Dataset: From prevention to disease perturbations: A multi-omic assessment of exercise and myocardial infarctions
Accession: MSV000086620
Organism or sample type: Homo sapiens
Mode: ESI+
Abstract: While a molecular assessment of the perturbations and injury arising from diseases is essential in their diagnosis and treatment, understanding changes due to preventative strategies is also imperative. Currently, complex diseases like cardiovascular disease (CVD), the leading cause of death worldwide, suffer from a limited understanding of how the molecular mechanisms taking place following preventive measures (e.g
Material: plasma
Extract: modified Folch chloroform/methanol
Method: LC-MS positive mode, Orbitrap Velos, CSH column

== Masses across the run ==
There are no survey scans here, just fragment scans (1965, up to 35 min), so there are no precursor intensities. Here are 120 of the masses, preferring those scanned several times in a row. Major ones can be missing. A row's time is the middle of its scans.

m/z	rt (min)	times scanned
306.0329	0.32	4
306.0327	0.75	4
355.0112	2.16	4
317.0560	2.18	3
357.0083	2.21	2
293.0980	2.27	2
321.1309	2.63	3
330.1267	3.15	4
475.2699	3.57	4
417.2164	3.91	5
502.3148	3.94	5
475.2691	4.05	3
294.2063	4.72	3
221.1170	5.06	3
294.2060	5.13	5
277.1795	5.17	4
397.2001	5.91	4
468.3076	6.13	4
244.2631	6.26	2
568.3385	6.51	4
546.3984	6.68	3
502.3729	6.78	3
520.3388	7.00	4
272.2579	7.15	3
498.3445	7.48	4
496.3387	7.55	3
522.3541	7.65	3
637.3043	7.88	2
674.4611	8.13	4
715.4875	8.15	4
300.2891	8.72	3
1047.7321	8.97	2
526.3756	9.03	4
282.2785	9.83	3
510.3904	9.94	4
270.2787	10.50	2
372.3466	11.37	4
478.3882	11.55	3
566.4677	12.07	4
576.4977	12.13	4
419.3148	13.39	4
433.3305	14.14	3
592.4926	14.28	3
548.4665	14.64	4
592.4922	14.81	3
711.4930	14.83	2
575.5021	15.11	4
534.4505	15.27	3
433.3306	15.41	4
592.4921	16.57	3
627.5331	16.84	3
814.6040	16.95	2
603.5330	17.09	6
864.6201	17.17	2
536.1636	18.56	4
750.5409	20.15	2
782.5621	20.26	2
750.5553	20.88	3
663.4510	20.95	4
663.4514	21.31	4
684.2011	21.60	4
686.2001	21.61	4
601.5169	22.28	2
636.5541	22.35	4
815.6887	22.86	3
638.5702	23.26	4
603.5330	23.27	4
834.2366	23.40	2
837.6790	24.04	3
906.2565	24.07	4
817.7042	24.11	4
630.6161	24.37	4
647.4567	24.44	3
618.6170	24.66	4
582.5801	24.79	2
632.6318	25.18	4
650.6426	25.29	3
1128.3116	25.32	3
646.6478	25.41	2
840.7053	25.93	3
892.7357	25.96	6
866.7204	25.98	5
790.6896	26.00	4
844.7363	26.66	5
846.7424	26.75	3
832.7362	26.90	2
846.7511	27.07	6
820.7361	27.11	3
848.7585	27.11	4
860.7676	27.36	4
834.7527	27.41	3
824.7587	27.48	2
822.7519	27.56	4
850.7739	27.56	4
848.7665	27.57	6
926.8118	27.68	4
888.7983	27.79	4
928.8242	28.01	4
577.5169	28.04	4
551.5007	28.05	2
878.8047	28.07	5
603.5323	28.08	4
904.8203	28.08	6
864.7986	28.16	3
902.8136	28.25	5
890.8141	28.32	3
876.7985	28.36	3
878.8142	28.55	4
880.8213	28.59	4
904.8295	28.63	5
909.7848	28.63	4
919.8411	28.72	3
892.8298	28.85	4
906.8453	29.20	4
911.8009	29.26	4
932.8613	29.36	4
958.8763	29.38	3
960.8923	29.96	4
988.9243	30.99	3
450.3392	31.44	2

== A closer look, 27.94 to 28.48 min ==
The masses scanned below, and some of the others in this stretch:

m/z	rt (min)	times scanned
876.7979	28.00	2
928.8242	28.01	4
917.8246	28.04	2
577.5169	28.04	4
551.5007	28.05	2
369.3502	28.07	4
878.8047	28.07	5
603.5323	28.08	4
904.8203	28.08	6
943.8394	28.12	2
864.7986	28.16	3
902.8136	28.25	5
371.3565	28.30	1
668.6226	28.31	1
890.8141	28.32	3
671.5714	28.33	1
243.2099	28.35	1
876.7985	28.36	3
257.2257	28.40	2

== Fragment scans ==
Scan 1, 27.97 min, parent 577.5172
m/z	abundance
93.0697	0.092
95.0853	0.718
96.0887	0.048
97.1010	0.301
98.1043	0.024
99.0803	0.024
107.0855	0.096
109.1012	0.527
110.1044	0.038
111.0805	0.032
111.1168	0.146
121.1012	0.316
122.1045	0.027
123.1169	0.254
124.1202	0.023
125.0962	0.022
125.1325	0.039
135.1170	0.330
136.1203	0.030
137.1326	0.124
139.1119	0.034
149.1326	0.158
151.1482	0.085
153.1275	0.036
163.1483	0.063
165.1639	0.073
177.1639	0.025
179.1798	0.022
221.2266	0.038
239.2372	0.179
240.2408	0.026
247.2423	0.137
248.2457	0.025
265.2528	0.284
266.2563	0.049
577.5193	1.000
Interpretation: Composition C37H69O4+; not identified further. Estimated probability 1.00. Likely class: Glycerolipids.
Peaks:
- 577.5193 = C37H69O4+ precursor
- 265.2528 = C18H33O+
- 247.2423 = C18H31+
- 239.2372 = C16H31O+
- 221.2266 = C16H29+
- 165.1639 = C12H21+
- 163.1483 = C12H19+
- 153.1275 = C10H17O+
- 151.1482 = C11H19+
- 149.1326 = C11H17+
- 139.1119 = C9H15O+
- 137.1326 = C10H17+
- 135.1170 = C10H15+
- 125.1325 = C9H17+
- 123.1169 = C9H15+
- 121.1012 = C9H13+
- 111.1168 = C8H15+
- 111.0805 = C7H11O+
- 109.1012 = C8H13+
- 107.0855 = C8H11+
- 97.1010 = C7H13+
- 95.0853 = C7H11+
- 93.0697 = C7H9+

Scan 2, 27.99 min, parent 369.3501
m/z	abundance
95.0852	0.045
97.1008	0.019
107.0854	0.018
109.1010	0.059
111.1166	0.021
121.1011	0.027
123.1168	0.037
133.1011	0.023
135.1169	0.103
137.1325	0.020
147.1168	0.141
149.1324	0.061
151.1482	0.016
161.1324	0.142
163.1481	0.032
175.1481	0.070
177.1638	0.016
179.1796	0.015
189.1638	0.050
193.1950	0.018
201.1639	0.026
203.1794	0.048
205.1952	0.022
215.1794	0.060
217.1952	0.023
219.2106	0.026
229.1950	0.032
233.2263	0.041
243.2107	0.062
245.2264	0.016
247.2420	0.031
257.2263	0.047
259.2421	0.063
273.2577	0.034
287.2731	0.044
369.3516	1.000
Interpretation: Composition C27H45+; not identified further. Estimated probability 1.00. Likely class: Steroids and steroid derivatives.
Peaks:
- 369.3516 = C27H45+ precursor
- 287.2731 = C21H35+ loss of C6H10
- 273.2577 = C20H33+ loss of C7H12
- 259.2421 = C19H31+
- 257.2263 = C19H29+
- 247.2420 = C18H31+
- 245.2264 = C18H29+
- 243.2107 = C18H27+
- 233.2263 = C17H29+
- 229.1950 = C17H25+
- 219.2106 = C16H27+
- 217.1952 = C16H25+
- 215.1794 = C16H23+
- 205.1952 = C15H25+
- 203.1794 = C15H23+
- 201.1639 = C15H21+
- 193.1950 = C14H25+
- 189.1638 = C14H21+
- 179.1796 = C13H23+
- 177.1638 = C13H21+
- 175.1481 = C13H19+
- 163.1481 = C12H19+
- 161.1324 = C12H17+
- 151.1482 = C11H19+
- 149.1324 = C11H17+
- 147.1168 = C11H15+
- 137.1325 = C10H17+
- 135.1169 = C10H15+
- 133.1011 = C10H13+
- 123.1168 = C9H15+
- 121.1011 = C9H13+
- 111.1166 = C8H15+
- 109.1010 = C8H13+
- 107.0854 = C8H11+
- 97.1008 = C7H13+
- 95.0852 = C7H11+

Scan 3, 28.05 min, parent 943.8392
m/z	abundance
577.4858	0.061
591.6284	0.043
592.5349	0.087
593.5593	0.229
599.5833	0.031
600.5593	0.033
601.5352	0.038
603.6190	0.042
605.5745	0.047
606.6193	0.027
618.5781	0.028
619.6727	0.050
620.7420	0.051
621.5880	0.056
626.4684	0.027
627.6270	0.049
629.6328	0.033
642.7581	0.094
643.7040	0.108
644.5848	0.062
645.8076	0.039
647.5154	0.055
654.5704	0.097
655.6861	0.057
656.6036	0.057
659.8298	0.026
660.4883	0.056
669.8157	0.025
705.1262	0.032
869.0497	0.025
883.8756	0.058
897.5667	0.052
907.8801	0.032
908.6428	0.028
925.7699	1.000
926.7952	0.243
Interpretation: Tentative composition C59H111N2O6+. This ion alone may not settle the call. Much of the strong signal is not assigned to this ion.

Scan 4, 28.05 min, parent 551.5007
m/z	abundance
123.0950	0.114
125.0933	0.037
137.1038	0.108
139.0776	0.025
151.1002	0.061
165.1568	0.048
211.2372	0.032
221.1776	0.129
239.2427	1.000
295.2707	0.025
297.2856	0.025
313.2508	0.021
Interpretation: Tentative composition C35H67O4+. Much of the strong signal is not assigned to this ion.

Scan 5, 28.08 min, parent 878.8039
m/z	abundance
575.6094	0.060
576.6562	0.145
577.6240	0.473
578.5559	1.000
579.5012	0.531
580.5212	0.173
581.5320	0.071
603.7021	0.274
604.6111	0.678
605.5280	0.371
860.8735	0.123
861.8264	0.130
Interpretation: Tentative composition C55H106NO6+. The selected precursor is its M+2 isotope peak.

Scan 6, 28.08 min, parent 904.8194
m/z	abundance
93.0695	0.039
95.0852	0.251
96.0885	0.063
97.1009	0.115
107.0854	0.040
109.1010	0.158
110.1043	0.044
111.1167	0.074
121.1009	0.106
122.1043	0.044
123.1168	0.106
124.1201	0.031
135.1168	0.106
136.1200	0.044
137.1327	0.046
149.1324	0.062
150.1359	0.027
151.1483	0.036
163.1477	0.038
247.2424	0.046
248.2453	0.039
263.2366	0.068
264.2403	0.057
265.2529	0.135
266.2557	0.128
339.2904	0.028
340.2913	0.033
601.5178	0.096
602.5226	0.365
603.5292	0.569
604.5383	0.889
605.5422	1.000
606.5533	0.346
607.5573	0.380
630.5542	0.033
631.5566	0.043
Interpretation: Tentative composition C57H108NO6+. The selected precursor is its M+2 isotope peak.

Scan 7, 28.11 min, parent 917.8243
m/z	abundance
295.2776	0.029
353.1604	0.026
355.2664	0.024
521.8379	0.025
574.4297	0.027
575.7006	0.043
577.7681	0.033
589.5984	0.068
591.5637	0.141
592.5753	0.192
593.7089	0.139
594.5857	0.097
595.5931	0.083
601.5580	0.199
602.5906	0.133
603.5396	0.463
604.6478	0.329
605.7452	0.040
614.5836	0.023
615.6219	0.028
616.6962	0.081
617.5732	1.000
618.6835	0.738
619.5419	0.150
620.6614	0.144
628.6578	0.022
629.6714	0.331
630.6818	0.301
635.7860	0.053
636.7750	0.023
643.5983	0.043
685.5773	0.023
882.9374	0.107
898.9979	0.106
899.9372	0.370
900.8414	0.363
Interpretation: Tentative composition C57H109N2O6+. This scan alone may not settle the call.

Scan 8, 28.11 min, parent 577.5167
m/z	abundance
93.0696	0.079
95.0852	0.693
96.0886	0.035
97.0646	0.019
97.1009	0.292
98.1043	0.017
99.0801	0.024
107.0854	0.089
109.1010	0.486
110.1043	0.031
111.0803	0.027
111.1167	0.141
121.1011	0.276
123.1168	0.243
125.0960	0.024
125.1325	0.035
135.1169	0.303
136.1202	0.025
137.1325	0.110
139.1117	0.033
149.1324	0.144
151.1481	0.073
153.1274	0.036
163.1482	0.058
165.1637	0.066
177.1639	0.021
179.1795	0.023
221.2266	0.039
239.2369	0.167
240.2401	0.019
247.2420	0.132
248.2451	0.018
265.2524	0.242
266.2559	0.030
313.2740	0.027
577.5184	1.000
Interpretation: Composition C37H69O4+; not identified further. Estimated probability 1.00. Likely class: Glycerolipids.
Peaks:
- 577.5184 = C37H69O4+ precursor
- 265.2524 = C18H33O+
- 247.2420 = C18H31+
- 239.2369 = C16H31O+
- 221.2266 = C16H29+
- 165.1637 = C12H21+
- 163.1482 = C12H19+
- 153.1274 = C10H17O+
- 151.1481 = C11H19+
- 149.1324 = C11H17+
- 139.1117 = C9H15O+
- 137.1325 = C10H17+
- 135.1169 = C10H15+
- 125.1325 = C9H17+
- 123.1168 = C9H15+
- 121.1011 = C9H13+
- 111.1167 = C8H15+
- 109.1010 = C8H13+
- 107.0854 = C8H11+
- 97.1009 = C7H13+
- 95.0852 = C7H11+
- 93.0696 = C7H9+

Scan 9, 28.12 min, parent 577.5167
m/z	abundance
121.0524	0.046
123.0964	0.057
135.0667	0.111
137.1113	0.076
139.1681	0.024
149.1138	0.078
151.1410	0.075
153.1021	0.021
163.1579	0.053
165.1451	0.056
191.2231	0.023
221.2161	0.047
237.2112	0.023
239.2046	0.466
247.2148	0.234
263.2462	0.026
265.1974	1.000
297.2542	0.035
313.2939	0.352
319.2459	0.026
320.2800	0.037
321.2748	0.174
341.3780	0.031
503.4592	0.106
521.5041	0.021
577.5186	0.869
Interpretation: Composition C37H69O4+; not identified further. This scan alone may not settle the call.

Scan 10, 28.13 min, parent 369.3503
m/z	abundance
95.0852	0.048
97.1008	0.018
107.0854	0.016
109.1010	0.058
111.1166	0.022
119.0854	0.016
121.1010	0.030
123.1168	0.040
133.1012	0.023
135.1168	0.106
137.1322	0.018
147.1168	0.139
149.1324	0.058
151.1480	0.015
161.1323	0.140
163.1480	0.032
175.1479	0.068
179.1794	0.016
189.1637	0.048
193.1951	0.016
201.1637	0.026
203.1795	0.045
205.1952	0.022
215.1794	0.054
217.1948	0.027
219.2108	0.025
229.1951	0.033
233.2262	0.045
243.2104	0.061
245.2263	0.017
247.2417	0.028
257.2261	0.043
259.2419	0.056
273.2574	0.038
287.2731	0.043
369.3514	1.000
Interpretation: Composition C27H45+; not identified further. Estimated probability 1.00. Likely class: Steroids and steroid derivatives.
Peaks:
- 369.3514 = C27H45+ precursor
- 287.2731 = C21H35+ loss of C6H10
- 273.2574 = C20H33+ loss of C7H12
- 259.2419 = C19H31+
- 257.2261 = C19H29+
- 247.2417 = C18H31+
- 245.2263 = C18H29+
- 243.2104 = C18H27+
- 233.2262 = C17H29+
- 229.1951 = C17H25+
- 219.2108 = C16H27+
- 217.1948 = C16H25+
- 215.1794 = C16H23+
- 205.1952 = C15H25+
- 203.1795 = C15H23+
- 201.1637 = C15H21+
- 193.1951 = C14H25+
- 189.1637 = C14H21+
- 179.1794 = C13H23+
- 175.1479 = C13H19+
- 163.1480 = C12H19+
- 161.1323 = C12H17+
- 151.1480 = C11H19+
- 149.1324 = C11H17+
- 147.1168 = C11H15+
- 137.1322 = C10H17+
- 135.1168 = C10H15+
- 133.1012 = C10H13+
- 123.1168 = C9H15+
- 121.1010 = C9H13+
- 119.0854 = C9H11+
- 111.1166 = C8H15+
- 109.1010 = C8H13+
- 107.0854 = C8H11+
- 97.1008 = C7H13+
- 95.0852 = C7H11+

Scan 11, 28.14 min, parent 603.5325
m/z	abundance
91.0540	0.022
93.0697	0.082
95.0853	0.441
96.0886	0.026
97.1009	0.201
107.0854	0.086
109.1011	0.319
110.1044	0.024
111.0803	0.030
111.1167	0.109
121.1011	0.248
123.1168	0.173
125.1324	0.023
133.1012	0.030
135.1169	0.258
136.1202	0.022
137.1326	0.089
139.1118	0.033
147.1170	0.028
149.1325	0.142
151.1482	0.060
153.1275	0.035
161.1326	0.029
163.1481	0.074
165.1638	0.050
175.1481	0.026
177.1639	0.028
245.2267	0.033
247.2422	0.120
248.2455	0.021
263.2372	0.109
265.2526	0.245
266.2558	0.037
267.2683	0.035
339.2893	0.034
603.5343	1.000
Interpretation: Composition C39H71O4+; not identified further. Estimated probability 1.00. Likely class: Glycerolipids.
Peaks:
- 603.5343 = C39H71O4+ precursor
- 339.2893 = C21H39O3+
- 267.2683 = C18H35O+
- 265.2526 = C18H33O+
- 263.2372 = C18H31O+
- 247.2422 = C18H31+
- 245.2267 = C18H29+
- 177.1639 = C13H21+
- 175.1481 = C13H19+
- 165.1638 = C12H21+
- 163.1481 = C12H19+
- 161.1326 = C12H17+
- 153.1275 = C10H17O+
- 151.1482 = C11H19+
- 149.1325 = C11H17+
- 147.1170 = C11H15+
- 139.1118 = C9H15O+
- 137.1326 = C10H17+
- 135.1169 = C10H15+
- 133.1012 = C10H13+
- 125.1324 = C9H17+
- 123.1168 = C9H15+
- 121.1011 = C9H13+
- 111.1167 = C8H15+
- 111.0803 = C7H11O+
- 109.1011 = C8H13+
- 107.0854 = C8H11+
- 97.1009 = C7H13+
- 95.0853 = C7H11+
- 93.0697 = C7H9+
- 91.0540 = C7H7+

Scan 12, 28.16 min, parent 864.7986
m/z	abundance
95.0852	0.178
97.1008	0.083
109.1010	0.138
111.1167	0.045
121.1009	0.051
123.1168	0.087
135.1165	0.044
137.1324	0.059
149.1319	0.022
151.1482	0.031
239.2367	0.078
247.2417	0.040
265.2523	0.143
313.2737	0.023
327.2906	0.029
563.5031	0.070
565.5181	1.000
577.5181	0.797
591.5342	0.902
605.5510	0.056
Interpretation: triacylglycerol; TG 51:1; C54H102O6; [M+NH4]+.
Peaks:
- 605.5510 = C39H73O4+
- 591.5342 = C38H71O4+
- 577.5181 = C37H69O4+
- 565.5181 = C36H69O4+
- 563.5031 = C36H67O4+
- 265.2523 = C18H33O+
- 247.2417 = C18H31+
- 239.2367 = C16H31O+
- 137.1324 = C10H17+
- 135.1165 = C10H15+
- 123.1168 = C9H15+
- 121.1009 = C9H13+
- 111.1167 = C8H15+
- 109.1010 = C8H13+
- 97.1008 = C7H13+
- 95.0852 = C7H11+

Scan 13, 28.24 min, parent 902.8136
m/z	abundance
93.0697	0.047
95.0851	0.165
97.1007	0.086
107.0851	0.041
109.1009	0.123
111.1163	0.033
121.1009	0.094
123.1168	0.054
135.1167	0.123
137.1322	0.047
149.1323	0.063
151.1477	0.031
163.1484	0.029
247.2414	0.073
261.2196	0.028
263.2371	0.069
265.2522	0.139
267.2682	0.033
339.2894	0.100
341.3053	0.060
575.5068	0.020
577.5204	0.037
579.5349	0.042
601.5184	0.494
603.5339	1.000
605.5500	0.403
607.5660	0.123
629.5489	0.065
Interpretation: Lipid: TG 54:3 (C57H104O6, [M+NH4]+).
Peaks:
- 629.5489 = C41H73O4+
- 607.5660 = C39H75O4+
- 605.5500 = C39H73O4+
- 603.5339 = C39H71O4+
- 601.5184 = C39H69O4+
- 579.5349 = C37H71O4+
- 341.3053 = C21H41O3+
- 339.2894 = C21H39O3+
- 265.2522 = C18H33O+
- 263.2371 = C18H31O+
- 247.2414 = C18H31+
- 149.1323 = C11H17+
- 137.1322 = C10H17+
- 135.1167 = C10H15+
- 123.1168 = C9H15+
- 121.1009 = C9H13+
- 109.1009 = C8H13+
- 107.0851 = C8H11+
- 97.1007 = C7H13+
- 95.0851 = C7H11+
- 93.0697 = C7H9+

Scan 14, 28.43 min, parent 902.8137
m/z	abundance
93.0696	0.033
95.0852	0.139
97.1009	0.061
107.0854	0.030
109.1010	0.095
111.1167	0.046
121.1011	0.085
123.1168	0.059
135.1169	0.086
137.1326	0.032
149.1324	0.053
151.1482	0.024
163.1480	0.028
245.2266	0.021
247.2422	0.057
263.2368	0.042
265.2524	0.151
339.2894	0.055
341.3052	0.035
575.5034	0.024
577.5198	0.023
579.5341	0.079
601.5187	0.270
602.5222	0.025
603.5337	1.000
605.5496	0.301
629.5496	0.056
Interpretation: Lipid: TG 54:3 (C57H104O6, [M+NH4]+).
Peaks:
- 629.5496 = C41H73O4+
- 605.5496 = C39H73O4+
- 603.5337 = C39H71O4+
- 601.5187 = C39H69O4+
- 579.5341 = C37H71O4+
- 339.2894 = C21H39O3+
- 265.2524 = C18H33O+
- 263.2368 = C18H31O+
- 247.2422 = C18H31+
- 149.1324 = C11H17+
- 135.1169 = C10H15+
- 123.1168 = C9H15+
- 121.1011 = C9H13+
- 111.1167 = C8H15+
- 109.1010 = C8H13+
- 97.1009 = C7H13+
- 95.0852 = C7H11+

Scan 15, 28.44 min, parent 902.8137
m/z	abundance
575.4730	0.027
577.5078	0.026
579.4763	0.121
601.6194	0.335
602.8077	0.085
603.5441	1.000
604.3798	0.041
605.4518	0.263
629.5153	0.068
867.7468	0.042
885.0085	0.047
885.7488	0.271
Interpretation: Composition C57H108NO6+; not identified further. Estimated probability 1.00. Likely class: Glycerolipids.

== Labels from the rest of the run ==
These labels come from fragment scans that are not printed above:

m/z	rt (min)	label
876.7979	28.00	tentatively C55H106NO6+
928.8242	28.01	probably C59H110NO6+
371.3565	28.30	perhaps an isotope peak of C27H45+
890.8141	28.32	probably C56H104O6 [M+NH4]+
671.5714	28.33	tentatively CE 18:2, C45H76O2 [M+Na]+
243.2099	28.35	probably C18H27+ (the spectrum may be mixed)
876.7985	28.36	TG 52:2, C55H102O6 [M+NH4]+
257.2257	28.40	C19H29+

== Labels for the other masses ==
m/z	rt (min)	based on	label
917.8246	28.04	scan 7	tentatively C57H109N2O6+
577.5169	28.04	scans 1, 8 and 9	C37H69O4+
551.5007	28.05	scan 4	tentatively C35H67O4+ (the spectrum may be mixed)
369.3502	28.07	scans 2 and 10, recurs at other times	C27H45+ (perhaps background, or a peak's tail)
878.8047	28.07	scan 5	perhaps an isotope peak of C55H106NO6+
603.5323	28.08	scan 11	C39H71O4+
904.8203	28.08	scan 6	perhaps an isotope peak of C57H108NO6+
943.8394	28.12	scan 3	tentatively C59H111N2O6+ (the spectrum may be mixed)
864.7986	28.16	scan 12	TG 51:1, C54H102O6 [M+NH4]+
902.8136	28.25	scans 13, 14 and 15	TG 54:3, C57H104O6 [M+NH4]+
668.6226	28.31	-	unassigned